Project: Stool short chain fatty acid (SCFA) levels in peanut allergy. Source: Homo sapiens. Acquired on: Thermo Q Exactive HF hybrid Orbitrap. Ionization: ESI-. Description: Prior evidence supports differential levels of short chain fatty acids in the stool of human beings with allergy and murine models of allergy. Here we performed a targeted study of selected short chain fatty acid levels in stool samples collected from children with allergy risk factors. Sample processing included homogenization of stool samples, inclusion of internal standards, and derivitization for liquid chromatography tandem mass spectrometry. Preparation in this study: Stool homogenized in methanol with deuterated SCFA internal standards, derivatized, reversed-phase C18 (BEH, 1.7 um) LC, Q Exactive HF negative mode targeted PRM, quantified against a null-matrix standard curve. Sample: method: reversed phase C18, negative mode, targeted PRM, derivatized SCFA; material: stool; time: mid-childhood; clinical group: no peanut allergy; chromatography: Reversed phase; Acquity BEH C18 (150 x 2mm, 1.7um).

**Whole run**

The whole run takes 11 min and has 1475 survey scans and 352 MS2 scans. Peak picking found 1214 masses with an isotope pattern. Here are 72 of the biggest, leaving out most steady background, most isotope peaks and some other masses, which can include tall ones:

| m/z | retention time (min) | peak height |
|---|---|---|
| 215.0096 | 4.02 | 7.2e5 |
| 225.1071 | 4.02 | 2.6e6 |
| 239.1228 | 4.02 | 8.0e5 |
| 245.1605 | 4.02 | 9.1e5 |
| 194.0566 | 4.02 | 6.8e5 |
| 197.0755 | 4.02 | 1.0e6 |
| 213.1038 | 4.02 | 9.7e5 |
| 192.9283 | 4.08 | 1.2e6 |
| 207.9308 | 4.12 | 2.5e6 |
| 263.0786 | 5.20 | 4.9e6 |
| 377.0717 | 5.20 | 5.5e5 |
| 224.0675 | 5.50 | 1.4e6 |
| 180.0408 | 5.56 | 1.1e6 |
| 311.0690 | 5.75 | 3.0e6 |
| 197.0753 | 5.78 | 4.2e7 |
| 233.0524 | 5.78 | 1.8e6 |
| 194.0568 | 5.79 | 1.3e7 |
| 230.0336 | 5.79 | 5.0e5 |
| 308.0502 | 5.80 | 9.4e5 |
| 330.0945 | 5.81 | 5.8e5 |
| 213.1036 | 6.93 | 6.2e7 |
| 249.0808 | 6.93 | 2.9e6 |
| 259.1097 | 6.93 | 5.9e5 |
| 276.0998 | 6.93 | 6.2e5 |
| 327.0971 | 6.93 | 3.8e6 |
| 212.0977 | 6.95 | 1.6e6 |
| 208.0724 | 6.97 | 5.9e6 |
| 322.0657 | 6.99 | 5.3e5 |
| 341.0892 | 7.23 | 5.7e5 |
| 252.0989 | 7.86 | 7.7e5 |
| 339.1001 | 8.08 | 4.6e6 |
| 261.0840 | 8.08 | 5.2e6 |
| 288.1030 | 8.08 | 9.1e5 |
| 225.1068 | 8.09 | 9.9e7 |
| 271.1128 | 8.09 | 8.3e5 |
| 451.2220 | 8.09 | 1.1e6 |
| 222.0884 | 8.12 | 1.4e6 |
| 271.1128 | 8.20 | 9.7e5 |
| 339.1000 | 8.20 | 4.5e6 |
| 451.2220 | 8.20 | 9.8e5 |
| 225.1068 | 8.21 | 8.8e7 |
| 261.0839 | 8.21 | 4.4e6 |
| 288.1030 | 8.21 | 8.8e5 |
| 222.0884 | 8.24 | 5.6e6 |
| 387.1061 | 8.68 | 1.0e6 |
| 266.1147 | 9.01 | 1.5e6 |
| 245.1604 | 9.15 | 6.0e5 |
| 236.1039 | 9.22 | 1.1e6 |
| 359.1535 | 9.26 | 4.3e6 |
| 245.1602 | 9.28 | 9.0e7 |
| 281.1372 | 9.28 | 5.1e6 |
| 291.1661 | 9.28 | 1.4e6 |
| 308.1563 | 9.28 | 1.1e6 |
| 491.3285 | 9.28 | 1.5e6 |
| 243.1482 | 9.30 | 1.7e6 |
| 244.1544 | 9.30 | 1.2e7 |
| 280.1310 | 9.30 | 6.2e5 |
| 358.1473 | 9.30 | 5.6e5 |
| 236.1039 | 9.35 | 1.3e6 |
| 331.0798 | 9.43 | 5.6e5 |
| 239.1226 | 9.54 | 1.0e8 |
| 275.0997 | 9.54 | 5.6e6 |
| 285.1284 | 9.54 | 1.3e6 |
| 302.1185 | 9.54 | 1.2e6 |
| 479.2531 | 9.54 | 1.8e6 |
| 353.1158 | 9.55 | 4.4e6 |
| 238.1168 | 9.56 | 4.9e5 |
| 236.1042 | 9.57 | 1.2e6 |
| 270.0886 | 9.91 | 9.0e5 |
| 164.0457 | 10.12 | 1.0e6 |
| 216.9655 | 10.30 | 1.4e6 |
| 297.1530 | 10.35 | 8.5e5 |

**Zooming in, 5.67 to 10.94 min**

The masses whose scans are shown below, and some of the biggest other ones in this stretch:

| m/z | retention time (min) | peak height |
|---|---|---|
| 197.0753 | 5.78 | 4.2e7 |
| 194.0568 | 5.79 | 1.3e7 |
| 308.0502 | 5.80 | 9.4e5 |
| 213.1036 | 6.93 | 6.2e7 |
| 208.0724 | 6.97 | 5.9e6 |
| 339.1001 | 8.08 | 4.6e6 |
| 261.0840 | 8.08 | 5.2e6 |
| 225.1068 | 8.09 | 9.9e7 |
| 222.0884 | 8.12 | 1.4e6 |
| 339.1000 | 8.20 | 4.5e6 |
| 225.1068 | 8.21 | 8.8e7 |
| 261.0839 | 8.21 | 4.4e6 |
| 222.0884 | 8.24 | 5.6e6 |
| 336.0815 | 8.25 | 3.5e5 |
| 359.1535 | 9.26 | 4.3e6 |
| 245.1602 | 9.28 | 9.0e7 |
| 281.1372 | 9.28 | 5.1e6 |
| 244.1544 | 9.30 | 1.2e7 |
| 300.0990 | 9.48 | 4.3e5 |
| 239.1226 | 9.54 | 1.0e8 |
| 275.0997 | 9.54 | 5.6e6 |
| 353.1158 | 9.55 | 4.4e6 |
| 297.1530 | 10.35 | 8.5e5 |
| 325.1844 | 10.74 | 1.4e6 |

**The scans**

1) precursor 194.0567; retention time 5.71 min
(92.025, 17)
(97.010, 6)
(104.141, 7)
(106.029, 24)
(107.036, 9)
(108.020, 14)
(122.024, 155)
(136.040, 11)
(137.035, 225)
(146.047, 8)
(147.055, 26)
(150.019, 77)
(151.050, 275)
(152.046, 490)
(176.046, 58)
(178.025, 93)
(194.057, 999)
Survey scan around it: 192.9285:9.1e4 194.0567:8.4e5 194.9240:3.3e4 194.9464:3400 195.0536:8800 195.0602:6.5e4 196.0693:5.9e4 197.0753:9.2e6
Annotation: Ion formula C8H8N3O3-; adduct and structure open. Possibly formed in the source. Confidence 1.00.
Peak formulas, by exact mass: 106.029 C6H4NO- (loss of C2H4N2O2); 122.024 C6H4NO2- (loss of C2H4N2O); 150.019 C7H4NO3- (loss of CH4N2); 151.050 C7H7N2O2- (loss of HNCO); 152.046 C6H6N3O2- (loss of C2H2O); 176.046 C8H6N3O2- (loss of H2O); 178.025 C7H4N3O3- (loss of CH4); 194.057 C8H8N3O3- precursor

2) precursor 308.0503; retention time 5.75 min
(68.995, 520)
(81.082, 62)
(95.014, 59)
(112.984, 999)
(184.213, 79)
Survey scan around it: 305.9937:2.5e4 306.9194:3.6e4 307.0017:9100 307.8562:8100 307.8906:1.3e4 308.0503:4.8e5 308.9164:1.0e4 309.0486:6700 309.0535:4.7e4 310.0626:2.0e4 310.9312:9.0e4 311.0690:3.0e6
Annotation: Comes out with scan 1, and together they fit one molecule, C8H9N3O3, as [M-H]- there and [M+CF3COO]- here. That would make the ion C10H9F3N3O5-.
Peak formulas, by exact mass: 68.995 CF3-; 112.984 C2F3O2- (loss of C8H9N3O3)

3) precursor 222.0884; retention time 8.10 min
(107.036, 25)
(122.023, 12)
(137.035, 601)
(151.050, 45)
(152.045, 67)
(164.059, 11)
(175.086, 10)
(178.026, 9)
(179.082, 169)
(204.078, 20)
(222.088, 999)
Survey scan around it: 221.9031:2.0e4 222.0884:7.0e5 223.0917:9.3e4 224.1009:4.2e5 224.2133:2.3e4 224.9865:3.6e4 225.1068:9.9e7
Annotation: Likely formula C10H13N3O3 ([M-H]-, ion C10H12N3O3-). Confidence 0.98.
Ranked candidates for C10H13N3O3 [M-H]-: N'-(4-nitrophenyl)butanehydrazide, CCCC(=O)NNc1ccc([N+](=O)[O-])cc1: 11%; 2-methyl-N'-(3-nitrophenyl)propanehydrazide, CC(C)C(=O)NNc1cccc([N+](=O)[O-])c1: 5%; CC(C)C(=O)NNc1ccc([N+](=O)[O-])cc1 (in silico): 3%; other: 81%
Peak formulas, by exact mass: 151.050 C7H7N2O2- (loss of C3H5NO); 152.045 C6H6N3O2- (loss of C4H6O); 179.082 C9H11N2O2- (loss of HNCO); 222.088 C10H12N3O3- precursor

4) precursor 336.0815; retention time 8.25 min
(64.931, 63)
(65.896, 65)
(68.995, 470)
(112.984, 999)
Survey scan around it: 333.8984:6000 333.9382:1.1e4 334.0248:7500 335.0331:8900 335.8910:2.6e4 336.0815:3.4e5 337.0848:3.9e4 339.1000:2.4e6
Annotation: Likely formula C10H13N3O3 ([M+CF3COO]-, ion C12H13F3N3O5-). Another ion of the same compound would help confirm this. Confidence 0.91.
Peak formulas, by exact mass: 68.995 CF3-; 112.984 C2F3O2-

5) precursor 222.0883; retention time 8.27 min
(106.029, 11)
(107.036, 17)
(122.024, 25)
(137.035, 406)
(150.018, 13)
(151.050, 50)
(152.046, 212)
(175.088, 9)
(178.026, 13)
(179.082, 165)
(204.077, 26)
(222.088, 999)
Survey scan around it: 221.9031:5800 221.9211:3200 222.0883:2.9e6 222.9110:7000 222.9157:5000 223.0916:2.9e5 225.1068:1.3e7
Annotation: Comes out with scan 4, and together they fit one molecule, C10H13N3O3, as [M+CF3COO]- there and [M-H]- here. That would make the ion C10H12N3O3-.
Ranked candidates for C10H13N3O3 [M-H]-: N'-(4-nitrophenyl)butanehydrazide, CCCC(=O)NNc1ccc([N+](=O)[O-])cc1: 11%; 2-methyl-N'-(3-nitrophenyl)propanehydrazide, CC(C)C(=O)NNc1cccc([N+](=O)[O-])c1: 5%; CC(C)C(=O)NNc1ccc([N+](=O)[O-])cc1 (in silico): 3%; other: 81%
Peak formulas, by exact mass: 122.024 C6H4NO2- (loss of C4H8N2O); 151.050 C7H7N2O2- (loss of C3H5NO); 152.046 C6H6N3O2- (loss of C4H6O); 179.082 C9H11N2O2- (loss of HNCO); 204.077 C10H10N3O2- (loss of H2O); 222.088 C10H12N3O3- precursor

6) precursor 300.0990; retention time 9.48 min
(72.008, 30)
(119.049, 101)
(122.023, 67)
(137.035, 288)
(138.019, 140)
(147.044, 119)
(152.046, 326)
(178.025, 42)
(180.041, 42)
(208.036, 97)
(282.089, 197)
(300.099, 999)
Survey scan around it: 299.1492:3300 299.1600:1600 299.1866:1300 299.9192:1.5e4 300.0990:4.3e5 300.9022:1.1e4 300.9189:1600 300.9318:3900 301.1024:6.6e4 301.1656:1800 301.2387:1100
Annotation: Ion formula C15H14N3O4-; adduct and structure open. Confidence 0.92.
Peak formulas, by exact mass: 72.008 C2H2NO2-; 119.049 C6H5N3-•; 122.023 C6H4NO2- (loss of C9H10N2O2); 138.019 C6H4NO3- (loss of C9H10N2O); 147.044 C9H7O2- (loss of C6H7N3O2); 152.046 C6H6N3O2- (loss of C9H8O2); 178.025 C7H4N3O3- (loss of C8H10O); 180.041 C7H6N3O3- (loss of C8H8O); 208.036 C8H6N3O4- (loss of C7H8); 300.099 C15H14N3O4- precursor

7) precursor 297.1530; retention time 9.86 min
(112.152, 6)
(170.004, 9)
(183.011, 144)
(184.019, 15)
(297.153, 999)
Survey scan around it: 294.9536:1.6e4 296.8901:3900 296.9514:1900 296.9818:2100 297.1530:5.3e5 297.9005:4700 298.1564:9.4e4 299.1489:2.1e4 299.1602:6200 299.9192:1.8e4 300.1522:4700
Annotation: Likely formula C16H26O3S ([M-H]-, ion C16H25O3S-). Confidence 1.00.
Ranked candidates for C16H26O3S [M-H]-: 4-decan-3-ylbenzenesulfonic acid, CCCCCCCC(CC)c1ccc(S(=O)(=O)O)cc1: 19%; 4-decan-2-ylbenzenesulfonic acid, CCCCCCCCC(C)c1ccc(S(=O)(=O)O)cc1: 7%; 4-decylbenzenesulfonic acid, CCCCCCCCCCc1ccc(S(=O)(=O)O)cc1: 5%; 4-decan-5-ylbenzenesulfonic acid, CCCCCC(CCCC)c1ccc(S(=O)(=O)O)cc1: 4%; C10-LAS, CCCCCCC(CCC)c1ccc(S(=O)(=O)O)cc1: 4%; other: 61%
Peak formulas, by exact mass: 183.011 C8H7O3S- (loss of C8H18); 184.019 C8H8O3S-•; 297.153 C16H25O3S- precursor

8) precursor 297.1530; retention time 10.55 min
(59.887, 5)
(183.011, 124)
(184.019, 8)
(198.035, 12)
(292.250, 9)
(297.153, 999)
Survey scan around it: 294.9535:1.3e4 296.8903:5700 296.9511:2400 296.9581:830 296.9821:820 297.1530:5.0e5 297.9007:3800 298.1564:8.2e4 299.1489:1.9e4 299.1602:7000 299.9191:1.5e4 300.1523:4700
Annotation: Likely formula C16H26O3S ([M-H]-, ion C16H25O3S-). Confidence 0.99.
Ranked candidates for C16H26O3S [M-H]-: 4-decan-3-ylbenzenesulfonic acid, CCCCCCCC(CC)c1ccc(S(=O)(=O)O)cc1: 19%; 4-decan-2-ylbenzenesulfonic acid, CCCCCCCCC(C)c1ccc(S(=O)(=O)O)cc1: 7%; 4-decylbenzenesulfonic acid, CCCCCCCCCCc1ccc(S(=O)(=O)O)cc1: 5%; 4-decan-5-ylbenzenesulfonic acid, CCCCCC(CCCC)c1ccc(S(=O)(=O)O)cc1: 4%; C10-LAS, CCCCCCC(CCC)c1ccc(S(=O)(=O)O)cc1: 4%; other: 61%
Peak formulas, by exact mass: 183.011 C8H7O3S- (loss of C8H18); 297.153 C16H25O3S- precursor

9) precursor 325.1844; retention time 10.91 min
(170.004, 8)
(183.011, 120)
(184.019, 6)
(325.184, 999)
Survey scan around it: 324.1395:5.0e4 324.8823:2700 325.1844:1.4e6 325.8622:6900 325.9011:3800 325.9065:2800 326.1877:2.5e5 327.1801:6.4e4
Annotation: Likely formula C18H30O3S ([M-H]-, ion C18H29O3S-). Confidence 0.99.
Ranked candidates for C18H30O3S [M-H]-: 4-dodecan-6-ylbenzenesulfonic acid, CCCCCCC(CCCCC)c1ccc(S(=O)(=O)O)cc1: 24%; 4-dodecan-3-ylbenzenesulfonic acid, CCCCCCCCCC(CC)c1ccc(S(=O)(=O)O)cc1: 13%; 4-dodecan-5-ylbenzenesulfonic acid, CCCCCCCC(CCCC)c1ccc(S(=O)(=O)O)cc1: 11%; Dodecylbenzenesulfonic acid, CCCCCCCCCCCCc1ccc(S(=O)(=O)O)cc1: 5%; 4-dodecan-4-ylbenzenesulfonic acid, CCCCCCCCC(CCC)c1ccc(S(=O)(=O)O)cc1: 4%; other: 43%
Peak formulas, by exact mass: 183.011 C8H7O3S- (loss of C10H22); 325.184 C18H29O3S- precursor

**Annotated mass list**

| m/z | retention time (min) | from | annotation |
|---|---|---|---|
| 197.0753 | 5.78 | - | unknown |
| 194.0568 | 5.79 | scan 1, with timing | probably [M-H]- of the molecule that gives 308.0502 (C8H9N3O3) |
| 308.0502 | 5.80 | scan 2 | probably C8H9N3O3 [M+CF3COO]- |
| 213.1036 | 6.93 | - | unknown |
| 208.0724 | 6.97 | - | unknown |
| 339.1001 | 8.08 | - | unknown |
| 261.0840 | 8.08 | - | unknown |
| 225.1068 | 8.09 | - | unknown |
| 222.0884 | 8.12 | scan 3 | probably C10H13N3O3 [M-H]- |
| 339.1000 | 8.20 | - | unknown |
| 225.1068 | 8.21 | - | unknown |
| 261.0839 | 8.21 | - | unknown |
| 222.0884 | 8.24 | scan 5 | probably C10H13N3O3 [M-H]- |
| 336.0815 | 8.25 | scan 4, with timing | probably [M+CF3COO]- of the molecule that gives 222.0884 (C10H13N3O3) |
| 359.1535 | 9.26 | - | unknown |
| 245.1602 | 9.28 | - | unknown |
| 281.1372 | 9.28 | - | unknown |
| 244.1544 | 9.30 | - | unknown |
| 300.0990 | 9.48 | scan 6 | C15H14N3O4- |
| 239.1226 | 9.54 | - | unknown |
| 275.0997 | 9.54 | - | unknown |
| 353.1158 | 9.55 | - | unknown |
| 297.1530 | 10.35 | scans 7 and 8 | probably C16H26O3S [M-H]- |
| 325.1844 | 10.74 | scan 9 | probably C18H30O3S [M-H]- |

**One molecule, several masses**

- At 5.80 min, 2 masses probably come from one molecule, C8H9N3O3: 308.0502 [M+CF3COO]- and 194.0568 [M-H]-.
- At 8.24 min, 2 masses probably come from one molecule, C10H13N3O3: 222.0884 [M-H]- and 336.0815 [M+CF3COO]-.